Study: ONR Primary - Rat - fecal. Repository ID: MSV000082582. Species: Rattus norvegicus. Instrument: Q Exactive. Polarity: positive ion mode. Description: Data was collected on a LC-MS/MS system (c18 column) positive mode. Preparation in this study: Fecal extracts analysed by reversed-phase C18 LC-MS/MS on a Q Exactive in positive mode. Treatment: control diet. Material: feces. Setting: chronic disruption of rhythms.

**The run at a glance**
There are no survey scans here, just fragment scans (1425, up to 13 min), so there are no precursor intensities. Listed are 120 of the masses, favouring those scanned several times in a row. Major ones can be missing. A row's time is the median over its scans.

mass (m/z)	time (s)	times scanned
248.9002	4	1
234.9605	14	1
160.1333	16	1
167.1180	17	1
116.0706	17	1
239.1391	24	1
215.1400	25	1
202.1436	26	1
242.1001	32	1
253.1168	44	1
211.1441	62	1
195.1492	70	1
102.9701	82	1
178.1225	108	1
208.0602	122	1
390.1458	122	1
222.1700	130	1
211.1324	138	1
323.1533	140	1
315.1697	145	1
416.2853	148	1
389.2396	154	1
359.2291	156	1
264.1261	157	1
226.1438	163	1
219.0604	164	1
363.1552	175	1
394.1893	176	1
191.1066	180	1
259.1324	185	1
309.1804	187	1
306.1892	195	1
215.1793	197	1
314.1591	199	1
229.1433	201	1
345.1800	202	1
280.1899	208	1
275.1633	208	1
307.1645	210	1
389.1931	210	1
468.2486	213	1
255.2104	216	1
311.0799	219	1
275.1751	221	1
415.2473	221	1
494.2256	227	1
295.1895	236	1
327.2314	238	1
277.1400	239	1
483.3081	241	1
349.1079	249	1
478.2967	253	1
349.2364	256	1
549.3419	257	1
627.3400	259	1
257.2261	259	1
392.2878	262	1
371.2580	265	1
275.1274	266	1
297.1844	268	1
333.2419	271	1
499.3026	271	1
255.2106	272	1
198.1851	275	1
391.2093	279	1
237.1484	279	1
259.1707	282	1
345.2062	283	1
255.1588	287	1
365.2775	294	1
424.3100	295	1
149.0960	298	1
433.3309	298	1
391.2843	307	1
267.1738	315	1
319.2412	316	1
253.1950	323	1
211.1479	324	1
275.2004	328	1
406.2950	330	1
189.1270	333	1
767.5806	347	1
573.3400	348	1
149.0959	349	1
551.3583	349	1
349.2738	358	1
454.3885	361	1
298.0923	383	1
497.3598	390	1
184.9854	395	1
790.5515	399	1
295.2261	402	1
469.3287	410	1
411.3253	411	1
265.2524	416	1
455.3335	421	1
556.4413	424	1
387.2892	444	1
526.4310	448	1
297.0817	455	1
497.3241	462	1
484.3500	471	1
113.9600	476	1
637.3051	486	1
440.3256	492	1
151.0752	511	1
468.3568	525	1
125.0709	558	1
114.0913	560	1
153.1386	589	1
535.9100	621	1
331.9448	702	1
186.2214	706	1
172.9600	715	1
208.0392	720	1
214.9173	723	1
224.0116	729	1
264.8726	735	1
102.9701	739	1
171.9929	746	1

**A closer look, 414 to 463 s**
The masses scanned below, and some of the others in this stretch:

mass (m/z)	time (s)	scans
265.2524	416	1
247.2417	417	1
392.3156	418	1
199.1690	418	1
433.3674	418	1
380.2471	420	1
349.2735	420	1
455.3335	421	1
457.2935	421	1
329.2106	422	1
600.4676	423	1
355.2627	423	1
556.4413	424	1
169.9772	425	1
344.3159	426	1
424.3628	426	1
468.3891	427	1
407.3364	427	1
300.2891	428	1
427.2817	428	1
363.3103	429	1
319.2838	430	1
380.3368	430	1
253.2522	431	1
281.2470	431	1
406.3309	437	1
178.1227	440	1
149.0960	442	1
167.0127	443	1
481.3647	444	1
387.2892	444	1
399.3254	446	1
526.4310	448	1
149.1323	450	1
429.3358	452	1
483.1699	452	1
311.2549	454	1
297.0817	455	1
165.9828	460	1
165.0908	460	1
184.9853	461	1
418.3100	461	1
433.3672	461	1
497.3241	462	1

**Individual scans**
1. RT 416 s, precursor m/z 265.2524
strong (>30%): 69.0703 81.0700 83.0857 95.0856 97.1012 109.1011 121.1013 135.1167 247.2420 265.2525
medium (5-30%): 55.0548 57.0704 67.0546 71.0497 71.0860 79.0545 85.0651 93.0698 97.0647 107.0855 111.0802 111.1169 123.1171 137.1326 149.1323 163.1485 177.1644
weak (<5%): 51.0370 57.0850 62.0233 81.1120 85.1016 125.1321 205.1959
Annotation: Lipid FA 18:1 (C18H34O2, [M+H-H2O]+), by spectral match. Double-bond position and branching are not determined. Compound class: fatty acid.
Assigned peaks: m/z 55.0548 C4H7+; m/z 57.0704 C4H9+; m/z 67.0546 C5H7+; m/z 69.0703 C5H9+; m/z 71.0497 C4H7O+; m/z 71.0860 C5H11+; m/z 79.0545 C6H7+; m/z 81.0700 C6H9+; m/z 83.0857 C6H11+; m/z 85.0651 C5H9O+; m/z 85.1016 C6H13+; m/z 93.0698 C7H9+; m/z 95.0856 C7H11+; m/z 97.0647 C6H9O+; m/z 97.1012 C7H13+; m/z 107.0855 C8H11+; m/z 109.1011 C8H13+; m/z 111.0802 C7H11O+; m/z 111.1169 C8H15+; m/z 121.1013 C9H13+; m/z 123.1171 C9H15+; m/z 125.1321 C9H17+; m/z 135.1167 C10H15+; m/z 137.1326 C10H17+; m/z 149.1323 C11H17+; m/z 163.1485 C12H19+; m/z 177.1644 C13H21+; m/z 247.2420 C18H31+; m/z 265.2525 C18H33O+ (precursor)

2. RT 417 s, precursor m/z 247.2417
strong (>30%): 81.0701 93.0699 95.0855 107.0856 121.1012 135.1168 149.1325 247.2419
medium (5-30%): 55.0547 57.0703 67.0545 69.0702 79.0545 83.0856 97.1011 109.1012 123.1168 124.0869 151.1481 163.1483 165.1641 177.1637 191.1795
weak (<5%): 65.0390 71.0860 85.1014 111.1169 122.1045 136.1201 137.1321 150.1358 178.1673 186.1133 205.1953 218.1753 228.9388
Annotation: Elutes with scan 1, and the two masses fit one molecule, C18H34O2, as [M+H-H2O]+ there and [M+H-2H2O]+ here. So this ion is probably C18H31+.
Assigned peaks: m/z 55.0547 C4H7+; m/z 57.0703 C4H9+; m/z 67.0545 C5H7+; m/z 69.0702 C5H9+; m/z 71.0860 C5H11+; m/z 79.0545 C6H7+; m/z 81.0701 C6H9+; m/z 83.0856 C6H11+; m/z 93.0699 C7H9+; m/z 95.0855 C7H11+; m/z 97.1011 C7H13+; m/z 107.0856 C8H11+; m/z 109.1012 C8H13+; m/z 121.1012 C9H13+; m/z 123.1168 C9H15+; m/z 135.1168 C10H15+; m/z 137.1321 C10H17+; m/z 149.1325 C11H17+; m/z 151.1481 C11H19+; m/z 163.1483 C12H19+; m/z 165.1641 C12H21+; m/z 177.1637 C13H21+; m/z 191.1795 C14H23+; m/z 205.1953 C15H25+; m/z 247.2419 C18H31+ (precursor)

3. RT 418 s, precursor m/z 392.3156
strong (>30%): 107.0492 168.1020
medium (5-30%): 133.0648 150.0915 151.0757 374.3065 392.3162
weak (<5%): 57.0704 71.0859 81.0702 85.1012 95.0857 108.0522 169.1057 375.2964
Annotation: Likely formula C24H41NO3 ([M+H]+, ion C24H42NO3+). (p = 0.99). Likely class: Benzene and substituted derivatives.
Chance of each structure for C24H41NO3 [M+H]+: CCCCCCCCCCCCCCC(=O)NC(CO)Cc1ccc(O)cc1 (in silico) (0.16); other (0.84)
Assigned peaks: m/z 71.0859 C5H11+; m/z 107.0492 C7H7O+; m/z 133.0648 C9H9O+; m/z 150.0915 C9H12NO+; m/z 151.0757 C9H11O2+; m/z 168.1020 C9H14NO2+; m/z 374.3065 C24H40NO2+; m/z 392.3162 C24H42NO3+ (precursor)

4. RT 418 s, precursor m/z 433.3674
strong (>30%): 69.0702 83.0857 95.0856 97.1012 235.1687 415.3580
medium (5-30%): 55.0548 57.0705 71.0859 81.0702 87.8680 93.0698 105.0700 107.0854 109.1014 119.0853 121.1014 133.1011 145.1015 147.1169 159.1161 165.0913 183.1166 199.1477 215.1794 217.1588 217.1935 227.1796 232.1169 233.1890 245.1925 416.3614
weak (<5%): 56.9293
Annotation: Best ion formula, uncertain: C28H49O3+. (p = 0.74).
Assigned peaks: m/z 55.0548 C4H7+; m/z 57.0705 C4H9+; m/z 69.0702 C5H9+; m/z 71.0859 C5H11+; m/z 81.0702 C6H9+; m/z 83.0857 C6H11+; m/z 93.0698 C7H9+; m/z 95.0856 C7H11+; m/z 97.1012 C7H13+; m/z 105.0700 C8H9+; m/z 107.0854 C8H11+; m/z 109.1014 C8H13+; m/z 119.0853 C9H11+; m/z 121.1014 C9H13+; m/z 133.1011 C10H13+; m/z 145.1015 C11H13+; m/z 147.1169 C11H15+; m/z 159.1161 C12H15+; m/z 165.0913 C10H13O2+; m/z 183.1166 C14H15+; m/z 199.1477 C15H19+; m/z 215.1794 C16H23+; m/z 217.1588 C15H21O+; m/z 227.1796 C17H23+; m/z 235.1687 C15H23O2+; m/z 415.3580 C28H47O2+

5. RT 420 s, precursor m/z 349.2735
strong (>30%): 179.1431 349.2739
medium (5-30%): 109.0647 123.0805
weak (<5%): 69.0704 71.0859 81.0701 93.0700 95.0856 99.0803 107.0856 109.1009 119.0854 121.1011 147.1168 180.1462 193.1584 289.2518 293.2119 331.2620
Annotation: Ion formula C22H37O3+; adduct and structure open. (p = 1.00).
Assigned peaks: m/z 95.0856 C7H11+; m/z 109.0647 C7H9O+; m/z 123.0805 C8H11O+; m/z 179.1431 C12H19O+; m/z 349.2739 C22H37O3+ (precursor)

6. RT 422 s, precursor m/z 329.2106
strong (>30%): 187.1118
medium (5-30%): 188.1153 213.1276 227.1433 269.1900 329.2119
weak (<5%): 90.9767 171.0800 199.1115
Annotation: Ion formula C21H29O3+; adduct and structure open. (p = 1.00). Likely class: Prenol lipids.
Assigned peaks: m/z 171.0800 C12H11O+; m/z 187.1118 C13H15O+; m/z 199.1115 C14H15O+; m/z 213.1276 C15H17O+; m/z 227.1433 C16H19O+; m/z 269.1900 C19H25O+; m/z 329.2119 C21H29O3+ (precursor)

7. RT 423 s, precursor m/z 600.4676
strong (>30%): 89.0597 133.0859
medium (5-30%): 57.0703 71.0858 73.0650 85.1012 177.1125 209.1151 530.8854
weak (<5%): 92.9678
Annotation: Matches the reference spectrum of Polidocanol. Formula C30H62O10, ion [M+NH4]+, structure CCCCCCCCCCCCOCCOCCOCCOCCOCCOCCOCCOCCOCCO. Chain, branch and double-bond positions are not determined. Compound class: Organic oxygen compounds / Organooxygen compounds.
Assigned peaks: m/z 57.0703 C4H9+; m/z 71.0858 C5H11+; m/z 73.0650 C4H9O+; m/z 85.1012 C6H13+; m/z 89.0597 C4H9O2+; m/z 133.0859 C6H13O3+; m/z 177.1125 C8H17O4+

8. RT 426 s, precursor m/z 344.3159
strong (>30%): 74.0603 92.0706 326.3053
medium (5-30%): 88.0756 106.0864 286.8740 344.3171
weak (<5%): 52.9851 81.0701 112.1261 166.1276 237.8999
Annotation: Likely formula C20H41NO3 ([M+H]+, ion C20H42NO3+). (p = 0.98).
Assigned peaks: m/z 74.0603 C3H8NO+; m/z 81.0701 C6H9+; m/z 88.0756 C4H10NO+; m/z 92.0706 C3H10NO2+; m/z 106.0864 C4H12NO2+; m/z 326.3053 C20H40NO2+; m/z 344.3171 C20H42NO3+ (precursor)

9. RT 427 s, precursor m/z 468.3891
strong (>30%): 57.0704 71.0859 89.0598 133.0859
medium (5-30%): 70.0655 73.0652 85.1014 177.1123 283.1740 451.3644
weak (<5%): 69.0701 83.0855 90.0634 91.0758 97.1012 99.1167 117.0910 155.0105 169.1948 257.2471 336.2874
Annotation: Ion formula C24H54NO7+; adduct and structure open. (p = 1.00). Likely class: Organooxygen compounds.
Assigned peaks: m/z 57.0704 C4H9+; m/z 71.0859 C5H11+; m/z 73.0652 C4H9O+; m/z 85.1014 C6H13+; m/z 451.3644 C24H51O7+

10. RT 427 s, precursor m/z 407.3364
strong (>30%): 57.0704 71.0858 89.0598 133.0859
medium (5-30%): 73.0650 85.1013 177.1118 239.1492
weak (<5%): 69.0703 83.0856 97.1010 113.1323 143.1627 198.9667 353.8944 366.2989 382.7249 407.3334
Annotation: Laureth-5, C22H46O6, [M+H]+, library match (level 2). SMILES CCCCCCCCCCCCOCCOCCOCCOCCOCCO Chain, branch and double-bond positions are not determined. Class: Organic oxygen compounds > Organooxygen compounds.
Assigned peaks: m/z 57.0704 C4H9+; m/z 69.0703 C5H9+; m/z 71.0858 C5H11+; m/z 73.0650 C4H9O+; m/z 83.0856 C6H11+; m/z 85.1013 C6H13+; m/z 97.1010 C7H13+; m/z 113.1323 C8H17+; m/z 239.1492 C10H23O6+; m/z 407.3334 C22H47O6+ (precursor)

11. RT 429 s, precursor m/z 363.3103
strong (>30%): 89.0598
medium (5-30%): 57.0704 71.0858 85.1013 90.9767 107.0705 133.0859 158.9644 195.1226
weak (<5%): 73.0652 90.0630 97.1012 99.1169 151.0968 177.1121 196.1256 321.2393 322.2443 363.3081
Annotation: C20H42O5, [M+H]+: 3,6,9,12-Tetraoxatetracosan-1-ol or an isomer (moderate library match). CCCCCCCCCCCCOCCOCCOCCOCCO The spectrum does not place double bonds or branches.
Assigned peaks: m/z 57.0704 C4H9+; m/z 71.0858 C5H11+; m/z 73.0652 C4H9O+; m/z 85.1013 C6H13+; m/z 97.1012 C7H13+; m/z 99.1169 C7H15+; m/z 107.0705 C4H11O3+; m/z 151.0968 C6H15O4+; m/z 195.1226 C8H19O5+; m/z 363.3081 C20H43O5+ (precursor)

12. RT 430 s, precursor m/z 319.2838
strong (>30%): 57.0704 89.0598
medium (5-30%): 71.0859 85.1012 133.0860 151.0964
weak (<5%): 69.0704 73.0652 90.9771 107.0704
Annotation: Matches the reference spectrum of Triethylene Glycol Monododecyl Ether. Formula C18H38O4, ion [M+H]+, structure CCCCCCCCCCCCOCCOCCOCCO. The spectrum does not place double bonds or branches.
Assigned peaks: m/z 57.0704 C4H9+; m/z 71.0859 C5H11+; m/z 73.0652 C4H9O+; m/z 85.1012 C6H13+; m/z 107.0704 C4H11O3+; m/z 151.0964 C6H15O4+

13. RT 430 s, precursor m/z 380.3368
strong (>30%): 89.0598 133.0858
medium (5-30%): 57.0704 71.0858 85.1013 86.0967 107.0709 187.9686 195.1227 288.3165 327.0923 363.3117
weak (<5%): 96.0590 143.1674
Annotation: Comes out with scan 11, and together they fit one molecule, C20H42O5, as [M+H]+ there and [M+NH4]+ here. [M+NH4]+ of C20H42O5; probably 3,6,9,12-Tetraoxatetracosan-1-ol, CCCCCCCCCCCCOCCOCCOCCOCCO or a near isomer. (p = 0.79). Likely class: Organooxygen compounds.
Assigned peaks: m/z 57.0704 C4H9+; m/z 71.0858 C5H11+; m/z 85.1013 C6H13+; m/z 107.0709 C4H11O3+; m/z 195.1227 C8H19O5+; m/z 363.3117 C20H43O5+

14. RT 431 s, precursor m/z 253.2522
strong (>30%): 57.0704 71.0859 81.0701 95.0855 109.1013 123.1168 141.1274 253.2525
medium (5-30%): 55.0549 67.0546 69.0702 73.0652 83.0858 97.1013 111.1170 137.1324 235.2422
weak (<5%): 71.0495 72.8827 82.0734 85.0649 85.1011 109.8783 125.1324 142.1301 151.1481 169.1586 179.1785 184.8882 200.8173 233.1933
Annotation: Ion formula C17H33O+; adduct and structure open. (p = 1.00). Likely class: Fatty Acyls.
Assigned peaks: m/z 55.0549 C4H7+; m/z 57.0704 C4H9+; m/z 67.0546 C5H7+; m/z 69.0702 C5H9+; m/z 71.0859 C5H11+; m/z 73.0652 C4H9O+; m/z 81.0701 C6H9+; m/z 83.0858 C6H11+; m/z 95.0855 C7H11+; m/z 97.1013 C7H13+; m/z 109.1013 C8H13+; m/z 111.1170 C8H15+; m/z 123.1168 C9H15+; m/z 137.1324 C10H17+; m/z 141.1274 C9H17O+; m/z 235.2422 C17H31+; m/z 253.2525 C17H33O+ (precursor)

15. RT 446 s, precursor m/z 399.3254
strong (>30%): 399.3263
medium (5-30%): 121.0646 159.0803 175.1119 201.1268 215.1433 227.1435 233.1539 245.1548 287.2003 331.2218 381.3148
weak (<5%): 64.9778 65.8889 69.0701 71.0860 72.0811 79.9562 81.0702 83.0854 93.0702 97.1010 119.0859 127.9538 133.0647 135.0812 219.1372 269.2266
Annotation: Best ion formula, uncertain: C27H43O2+. (p = 0.74).
Assigned peaks: m/z 69.0701 C5H9+; m/z 71.0860 C5H11+; m/z 81.0702 C6H9+; m/z 83.0854 C6H11+; m/z 93.0702 C7H9+; m/z 97.1010 C7H13+; m/z 119.0859 C9H11+; m/z 121.0646 C8H9O+; m/z 133.0647 C9H9O+; m/z 135.0812 C9H11O+; m/z 159.0803 C11H11O+; m/z 175.1119 C12H15O+; m/z 201.1268 C14H17O+; m/z 215.1433 C15H19O+; m/z 219.1372 C14H19O2+; m/z 227.1435 C16H19O+; m/z 233.1539 C15H21O2+; m/z 245.1548 C16H21O2+; m/z 269.2266 C20H29+; m/z 287.2003 C19H27O2+; m/z 381.3148 C27H41O+; m/z 399.3263 C27H43O2+ (precursor)

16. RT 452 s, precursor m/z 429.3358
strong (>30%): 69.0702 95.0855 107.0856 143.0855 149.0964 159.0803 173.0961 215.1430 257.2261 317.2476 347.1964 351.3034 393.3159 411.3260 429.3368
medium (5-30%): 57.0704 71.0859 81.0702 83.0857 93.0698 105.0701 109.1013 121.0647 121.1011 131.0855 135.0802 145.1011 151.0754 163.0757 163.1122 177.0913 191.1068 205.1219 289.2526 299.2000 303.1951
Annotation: Ion formula C28H45O3+; adduct and structure open. (p = 1.00).
Assigned peaks: m/z 57.0704 C4H9+; m/z 69.0702 C5H9+; m/z 71.0859 C5H11+; m/z 81.0702 C6H9+; m/z 83.0857 C6H11+; m/z 93.0698 C7H9+; m/z 95.0855 C7H11+; m/z 105.0701 C8H9+; m/z 107.0856 C8H11+; m/z 109.1013 C8H13+; m/z 121.0647 C8H9O+; m/z 121.1011 C9H13+; m/z 131.0855 C10H11+; m/z 135.0802 C9H11O+; m/z 143.0855 C11H11+; m/z 145.1011 C11H13+; m/z 149.0964 C10H13O+; m/z 151.0754 C9H11O2+; m/z 159.0803 C11H11O+; m/z 163.0757 C10H11O2+; m/z 163.1122 C11H15O+; m/z 173.0961 C12H13O+; m/z 177.0913 C11H13O2+; m/z 191.1068 C12H15O2+; m/z 205.1219 C13H17O2+; m/z 215.1430 C15H19O+; m/z 257.2261 C19H29+; m/z 289.2526 C20H33O+; m/z 299.2000 C20H27O2+; m/z 303.1951 C19H27O3+; m/z 317.2476 C21H33O2+; m/z 351.3034 C26H39+; m/z 393.3159 C28H41O+; m/z 411.3260 C28H43O2+; m/z 429.3368 C28H45O3+ (precursor)

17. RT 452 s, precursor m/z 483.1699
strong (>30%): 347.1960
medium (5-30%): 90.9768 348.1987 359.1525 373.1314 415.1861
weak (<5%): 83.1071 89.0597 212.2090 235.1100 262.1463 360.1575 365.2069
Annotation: Ranked ion formulas (unconfirmed): C22H32N2O6PS+, score 0.09.

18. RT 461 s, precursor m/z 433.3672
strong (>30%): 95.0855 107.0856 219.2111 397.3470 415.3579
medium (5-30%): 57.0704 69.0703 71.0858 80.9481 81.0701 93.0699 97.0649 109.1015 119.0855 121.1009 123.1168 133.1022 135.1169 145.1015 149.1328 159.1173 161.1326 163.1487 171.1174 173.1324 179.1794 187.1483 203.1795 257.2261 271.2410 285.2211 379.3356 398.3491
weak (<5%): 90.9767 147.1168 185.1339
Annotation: Ion formula C28H49O3+; adduct and structure open. (p = 0.99).
Assigned peaks: m/z 57.0704 C4H9+; m/z 69.0703 C5H9+; m/z 71.0858 C5H11+; m/z 81.0701 C6H9+; m/z 93.0699 C7H9+; m/z 95.0855 C7H11+; m/z 97.0649 C6H9O+; m/z 107.0856 C8H11+; m/z 109.1015 C8H13+; m/z 119.0855 C9H11+; m/z 121.1009 C9H13+; m/z 123.1168 C9H15+; m/z 133.1022 C10H13+; m/z 135.1169 C10H15+; m/z 145.1015 C11H13+; m/z 147.1168 C11H15+; m/z 149.1328 C11H17+; m/z 159.1173 C12H15+; m/z 161.1326 C12H17+; m/z 163.1487 C12H19+; m/z 171.1174 C13H15+; m/z 173.1324 C13H17+; m/z 179.1794 C13H23+; m/z 187.1483 C14H19+; m/z 203.1795 C15H23+; m/z 219.2111 C16H27+; m/z 257.2261 C19H29+; m/z 379.3356 C28H43+; m/z 397.3470 C28H45O+; m/z 415.3579 C28H47O2+

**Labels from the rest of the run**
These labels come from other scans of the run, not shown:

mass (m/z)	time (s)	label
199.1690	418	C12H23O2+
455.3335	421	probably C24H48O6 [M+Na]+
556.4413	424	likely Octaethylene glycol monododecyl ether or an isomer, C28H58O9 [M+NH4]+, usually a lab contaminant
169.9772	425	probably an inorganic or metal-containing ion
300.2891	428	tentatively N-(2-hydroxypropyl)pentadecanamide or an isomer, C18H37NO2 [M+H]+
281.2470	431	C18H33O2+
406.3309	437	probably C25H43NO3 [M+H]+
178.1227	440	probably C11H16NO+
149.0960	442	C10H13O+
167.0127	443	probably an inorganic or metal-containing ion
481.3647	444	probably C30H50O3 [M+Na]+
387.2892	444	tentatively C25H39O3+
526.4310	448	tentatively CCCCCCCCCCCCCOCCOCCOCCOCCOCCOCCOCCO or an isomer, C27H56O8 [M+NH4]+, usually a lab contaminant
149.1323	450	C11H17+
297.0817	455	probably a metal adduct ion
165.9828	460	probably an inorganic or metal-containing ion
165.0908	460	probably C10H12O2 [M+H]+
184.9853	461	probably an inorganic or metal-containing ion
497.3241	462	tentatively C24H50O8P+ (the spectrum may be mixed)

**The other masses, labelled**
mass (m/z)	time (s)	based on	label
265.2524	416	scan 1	putatively FA 18:1, C18H34O2 [M+H-H2O]+
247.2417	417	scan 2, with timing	probably [M+H-2H2O]+ of the molecule that gives 265.2524 (putatively FA 18:1)
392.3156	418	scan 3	probably C24H41NO3 [M+H]+
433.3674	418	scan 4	tentatively C28H49O3+
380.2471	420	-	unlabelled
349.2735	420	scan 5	C22H37O3+
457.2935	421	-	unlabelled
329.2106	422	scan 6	C21H29O3+
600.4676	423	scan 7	putatively Polidocanol or an isomer, C30H62O10 [M+NH4]+, usually a lab contaminant
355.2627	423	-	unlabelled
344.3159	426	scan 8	probably C20H41NO3 [M+H]+
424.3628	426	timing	probably [M+NH4]+ of the molecule that gives 407.3364 (putatively Laureth-5 or an isomer), usually a lab contaminant
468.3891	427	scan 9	C24H54NO7+, in a PEG-type series, so probably a contaminant
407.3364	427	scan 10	putatively Laureth-5 or an isomer, C22H46O6 [M+H]+, usually a lab contaminant
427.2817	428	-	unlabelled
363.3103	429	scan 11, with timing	probably [M+H]+ of the molecule that gives 380.3368 (likely 3,6,9,12-Tetraoxatetracosan-1-ol or an isomer), usually a lab contaminant
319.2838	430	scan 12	putatively Triethylene Glycol Monododecyl Ether or an isomer, C18H38O4 [M+H]+, usually a lab contaminant
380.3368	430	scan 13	likely 3,6,9,12-Tetraoxatetracosan-1-ol or an isomer, C20H42O5 [M+NH4]+, usually a lab contaminant
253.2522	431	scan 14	C17H33O+
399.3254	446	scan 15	tentatively C27H43O2+
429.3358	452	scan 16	C28H45O3+
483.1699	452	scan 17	unlabelled
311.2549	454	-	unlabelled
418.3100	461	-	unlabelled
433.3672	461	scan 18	C28H49O3+

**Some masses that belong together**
- At 416 s, 2 masses probably come from one molecule, putatively FA 18:1 (C18H34O2): 265.2524 [M+H-H2O]+ and 247.2417 [M+H-2H2O]+.
- At 427 s, 2 masses probably come from one molecule, putatively Laureth-5 or an isomer (C22H46O6), usually a lab contaminant: 407.3364 [M+H]+ and 424.3628 [M+NH4]+.
- At 430 s, 2 masses probably come from one molecule, likely 3,6,9,12-Tetraoxatetracosan-1-ol or an isomer (C20H42O5), usually a lab contaminant: 380.3368 [M+NH4]+ and 363.3103 [M+H]+.